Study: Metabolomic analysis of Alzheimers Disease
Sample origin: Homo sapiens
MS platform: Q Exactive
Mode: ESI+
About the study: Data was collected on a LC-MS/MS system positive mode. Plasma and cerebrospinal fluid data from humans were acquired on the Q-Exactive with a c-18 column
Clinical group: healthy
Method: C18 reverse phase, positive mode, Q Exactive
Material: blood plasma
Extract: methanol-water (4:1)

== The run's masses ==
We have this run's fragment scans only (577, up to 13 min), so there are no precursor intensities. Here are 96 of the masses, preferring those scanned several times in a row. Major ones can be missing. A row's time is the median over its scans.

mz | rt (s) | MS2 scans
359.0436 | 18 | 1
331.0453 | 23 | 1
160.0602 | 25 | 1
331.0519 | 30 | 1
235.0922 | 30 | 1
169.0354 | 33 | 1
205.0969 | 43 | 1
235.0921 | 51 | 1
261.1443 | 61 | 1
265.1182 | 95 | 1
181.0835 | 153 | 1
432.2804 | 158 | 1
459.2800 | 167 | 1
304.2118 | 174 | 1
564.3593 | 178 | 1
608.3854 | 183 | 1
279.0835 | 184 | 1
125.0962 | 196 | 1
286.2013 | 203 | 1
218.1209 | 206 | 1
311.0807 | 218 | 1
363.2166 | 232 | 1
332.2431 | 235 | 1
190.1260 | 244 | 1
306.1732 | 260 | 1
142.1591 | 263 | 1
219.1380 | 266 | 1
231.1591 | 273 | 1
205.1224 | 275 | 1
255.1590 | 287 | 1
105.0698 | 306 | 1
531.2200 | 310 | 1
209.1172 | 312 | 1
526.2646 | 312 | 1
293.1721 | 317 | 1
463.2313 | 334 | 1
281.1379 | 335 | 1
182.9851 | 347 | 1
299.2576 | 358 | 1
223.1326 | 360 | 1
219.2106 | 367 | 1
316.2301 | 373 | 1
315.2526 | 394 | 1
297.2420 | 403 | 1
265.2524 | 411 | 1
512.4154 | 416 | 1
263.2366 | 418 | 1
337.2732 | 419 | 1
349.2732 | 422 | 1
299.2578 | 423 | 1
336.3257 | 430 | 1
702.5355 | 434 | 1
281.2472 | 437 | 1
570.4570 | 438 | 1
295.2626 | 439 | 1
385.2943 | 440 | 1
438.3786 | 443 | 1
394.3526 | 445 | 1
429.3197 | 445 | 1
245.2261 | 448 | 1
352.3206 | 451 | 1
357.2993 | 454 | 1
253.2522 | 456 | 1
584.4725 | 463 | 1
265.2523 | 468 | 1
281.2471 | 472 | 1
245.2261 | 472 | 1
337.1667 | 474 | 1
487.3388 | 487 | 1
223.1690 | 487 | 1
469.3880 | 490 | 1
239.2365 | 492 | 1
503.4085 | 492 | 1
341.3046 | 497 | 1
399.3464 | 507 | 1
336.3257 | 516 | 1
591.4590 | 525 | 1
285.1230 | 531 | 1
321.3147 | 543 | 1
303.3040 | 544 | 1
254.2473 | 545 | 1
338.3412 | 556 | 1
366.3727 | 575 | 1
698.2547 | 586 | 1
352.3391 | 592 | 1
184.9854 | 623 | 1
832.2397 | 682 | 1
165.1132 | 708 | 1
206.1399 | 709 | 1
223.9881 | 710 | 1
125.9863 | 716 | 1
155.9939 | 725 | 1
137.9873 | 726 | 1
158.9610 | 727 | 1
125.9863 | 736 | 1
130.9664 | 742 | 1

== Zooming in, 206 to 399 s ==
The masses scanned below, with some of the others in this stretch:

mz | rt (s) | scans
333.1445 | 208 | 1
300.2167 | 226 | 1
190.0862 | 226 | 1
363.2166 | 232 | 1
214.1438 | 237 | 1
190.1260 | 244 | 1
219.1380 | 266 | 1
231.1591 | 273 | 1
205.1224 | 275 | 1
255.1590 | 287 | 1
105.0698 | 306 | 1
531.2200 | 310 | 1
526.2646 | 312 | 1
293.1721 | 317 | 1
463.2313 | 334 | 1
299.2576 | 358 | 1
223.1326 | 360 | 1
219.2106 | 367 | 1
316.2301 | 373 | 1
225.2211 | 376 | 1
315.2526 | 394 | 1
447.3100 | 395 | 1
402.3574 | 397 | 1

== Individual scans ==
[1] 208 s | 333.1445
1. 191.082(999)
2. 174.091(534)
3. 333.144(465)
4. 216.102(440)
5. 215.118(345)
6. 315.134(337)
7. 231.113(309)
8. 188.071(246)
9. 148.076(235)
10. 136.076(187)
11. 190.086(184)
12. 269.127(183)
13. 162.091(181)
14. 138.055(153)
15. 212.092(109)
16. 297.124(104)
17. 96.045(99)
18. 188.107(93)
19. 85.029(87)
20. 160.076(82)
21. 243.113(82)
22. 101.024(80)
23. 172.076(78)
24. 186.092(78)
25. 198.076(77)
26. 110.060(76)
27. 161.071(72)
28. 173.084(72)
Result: Ion C17H21N2O5+, likely [M+H]+ of C17H20N2O5; structure open. Estimated probability 0.87.
Assigned peaks: 85.029 C4H5O2+; 96.045 C5H6NO+; 101.024 C4H5O3+; 110.060 C6H8NO+; 136.076 C8H10NO+; 138.055 C7H8NO2+; 148.076 C9H10NO+; 160.076 C10H10NO+; 161.071 C9H9N2O+; 162.091 C10H12NO+; 172.076 C11H10NO+; 174.091 C11H12NO+; 186.092 C12H12NO+; 188.071 C11H10NO2+; 188.107 C12H14NO+; 190.086 C11H12NO2+; 191.082 C10H11N2O2+; 198.076 C9H12NO4+; 212.092 C10H14NO4+; 215.118 C13H15N2O+; 216.102 C13H14NO2+; 231.113 C13H15N2O2+; 243.113 C14H15N2O2+ loss of C3H6O3; 269.127 C13H19NO5+•; 297.124 C17H17N2O3+ loss of 2 H2O; 315.134 C17H19N2O4+ loss of H2O; 333.144 precursor

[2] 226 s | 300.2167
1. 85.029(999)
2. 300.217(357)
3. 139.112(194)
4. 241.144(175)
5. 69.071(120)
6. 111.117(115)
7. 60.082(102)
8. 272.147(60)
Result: Fragments are those of a acylcarnitine. Mass fits CAR 9:1, C16H29NO4, as [M+H]+. The chain is known only by its carbons and double bonds.
Assigned peaks: 60.082 C3H10N+; 69.071 C5H9+; 85.029 C4H5O2+; 111.117 C8H15+; 139.112 C9H15O+; 241.144 C13H21O4+ loss of C3H9N; 300.217 precursor

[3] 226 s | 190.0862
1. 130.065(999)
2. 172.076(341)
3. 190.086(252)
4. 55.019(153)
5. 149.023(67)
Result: Ion C11H12NO2+, likely [M+H]+ of C11H11NO2; structure open. Estimated probability 0.98. Likely class: Indoles and derivatives.
Possible structures for C11H11NO2 [M+H]+ (probability): Indole-3-propionic acid, O=C(O)CCc1c[nH]c2ccccc12: 0.44; not listed: 0.56
Assigned peaks: 55.019 C3H3O+; 130.065 C9H8N+ loss of C2H4O2; 172.076 C11H10NO+ loss of H2O; 190.086 precursor

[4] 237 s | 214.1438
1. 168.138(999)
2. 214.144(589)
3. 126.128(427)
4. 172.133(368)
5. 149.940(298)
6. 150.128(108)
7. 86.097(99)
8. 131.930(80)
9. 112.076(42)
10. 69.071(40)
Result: Ion C11H20NO3+, likely [M+H]+ of C11H19NO3; structure open. Estimated probability 0.96. Likely class: Carboxylic acids and derivatives.
Possible structures for C11H19NO3 [M+H]+ (probability): 4-methyl-2-[[(Z)-4-oxopent-2-en-2-yl]amino]pentanoic acid, CC(=O)C=C(C)NC(CC(C)C)C(=O)O: 0.30; CCC(C)C(NC(C)=CC(C)=O)C(=O)O (in silico): 0.03; not listed: 0.67
Assigned peaks: 69.071 C5H9+; 86.097 C5H12N+; 112.076 C6H10NO+; 126.128 C8H16N+ loss of C3H4O3; 150.128 C10H16N+ loss of CH2O2 + H2O; 168.138 C10H18NO+ loss of CH2O2; 172.133 C9H18NO2+ loss of C2H2O; 214.144 precursor

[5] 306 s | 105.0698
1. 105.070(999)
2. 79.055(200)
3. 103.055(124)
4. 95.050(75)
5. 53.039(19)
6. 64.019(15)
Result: Ion formula C8H9+; adduct and structure open. Estimated probability 1.00.
Assigned peaks: 53.039 C4H5+ loss of C4H4; 79.055 C6H7+ loss of C2H2; 105.070 precursor

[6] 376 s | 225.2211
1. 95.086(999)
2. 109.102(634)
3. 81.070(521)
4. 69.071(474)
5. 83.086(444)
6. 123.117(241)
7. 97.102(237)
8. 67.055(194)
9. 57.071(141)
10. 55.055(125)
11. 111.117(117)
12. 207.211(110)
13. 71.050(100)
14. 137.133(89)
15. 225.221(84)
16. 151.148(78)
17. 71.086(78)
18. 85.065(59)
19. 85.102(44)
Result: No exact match. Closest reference: FOH 18:2 ([M+H]+ 267.2682), shifted by -42.0470 (-C3H6). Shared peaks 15, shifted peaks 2. Ion C15H29O+, neutral C15H28O. Likely change: C3H6 fewer (shorter chain).
Assigned peaks: 55.055 C4H7+; 57.071 C4H9+; 67.055 C5H7+; 69.071 C5H9+; 71.050 C4H7O+; 71.086 C5H11+; 81.070 C6H9+; 83.086 C6H11+; 85.102 C6H13+; 95.086 C7H11+; 97.102 C7H13+; 109.102 C8H13+; 111.117 C8H15+; 123.117 C9H15+; 137.133 C10H17+ loss of C5H12O; 207.211 C15H27+ loss of H2O; 225.221 precursor

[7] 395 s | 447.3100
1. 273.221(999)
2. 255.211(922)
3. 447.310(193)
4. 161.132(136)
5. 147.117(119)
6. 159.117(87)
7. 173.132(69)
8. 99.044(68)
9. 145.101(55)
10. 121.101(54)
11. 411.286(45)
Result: Ion formula C27H43O5+; adduct and structure open. Estimated probability 1.00. Likely class: Steroids and steroid derivatives.
Assigned peaks: 99.044 C5H7O2+; 121.101 C9H13+; 145.101 C11H13+; 147.117 C11H15+; 159.117 C12H15+; 161.132 C12H17+; 173.132 C13H17+; 255.211 C19H27+; 273.221 C19H29O+; 447.310 precursor

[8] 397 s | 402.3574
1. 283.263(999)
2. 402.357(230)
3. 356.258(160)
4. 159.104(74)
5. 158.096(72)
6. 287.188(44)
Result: Ion formula C23H48NO4+; adduct and structure open. Estimated probability 0.97.
Possible structures (probability): 2-hexadecanoyloxyethyl-bis(2-hydroxyethyl)-methylazanium, CCCCCCCCCCCCCCCC(=O)OCC[N+](C)(CCO)CCO as [M]+: 0.45; 2-(2-prop-2-enoxyethoxy)ethyl hexadecanoate, C=CCOCCOCCOC(=O)CCCCCCCCCCCCCCC as [M+NH4]+: 0.05; 2-[2-[2-(methylamino)ethoxy]ethoxy]ethyl hexadecanoate, CCCCCCCCCCCCCCCC(=O)OCCOCCOCCNC as [M+H]+: 0.05; not listed: 0.45
Assigned peaks: 283.263 C18H35O2+; 402.357 precursor

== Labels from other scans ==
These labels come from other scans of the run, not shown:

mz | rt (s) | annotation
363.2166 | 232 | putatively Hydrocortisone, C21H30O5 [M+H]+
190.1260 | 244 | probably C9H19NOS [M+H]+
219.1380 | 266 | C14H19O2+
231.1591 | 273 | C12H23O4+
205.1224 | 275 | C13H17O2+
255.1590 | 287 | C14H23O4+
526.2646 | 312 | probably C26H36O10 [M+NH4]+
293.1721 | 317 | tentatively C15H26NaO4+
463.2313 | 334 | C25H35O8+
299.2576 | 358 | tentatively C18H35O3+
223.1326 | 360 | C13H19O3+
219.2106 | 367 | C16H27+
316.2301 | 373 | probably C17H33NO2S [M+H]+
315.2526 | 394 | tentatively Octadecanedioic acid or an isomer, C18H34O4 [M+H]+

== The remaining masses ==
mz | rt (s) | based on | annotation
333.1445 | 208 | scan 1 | probably C17H20N2O5 [M+H]+
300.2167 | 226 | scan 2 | CAR 9:1, C16H29NO4 [M+H]+
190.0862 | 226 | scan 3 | probably C11H11NO2 [M+H]+
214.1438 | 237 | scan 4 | probably C11H19NO3 [M+H]+
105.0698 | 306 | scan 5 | C8H9+
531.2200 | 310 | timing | probably [M+Na]+ of the molecule that gives 526.2646 (C26H36O10)
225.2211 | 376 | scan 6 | probably C15H28O [M+H]+
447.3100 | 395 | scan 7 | C27H43O5+
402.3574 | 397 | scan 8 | C23H48NO4+

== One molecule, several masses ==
- At 312 s, 2 masses probably come from one molecule, C26H36O10: 526.2646 [M+NH4]+ and 531.2200 [M+Na]+.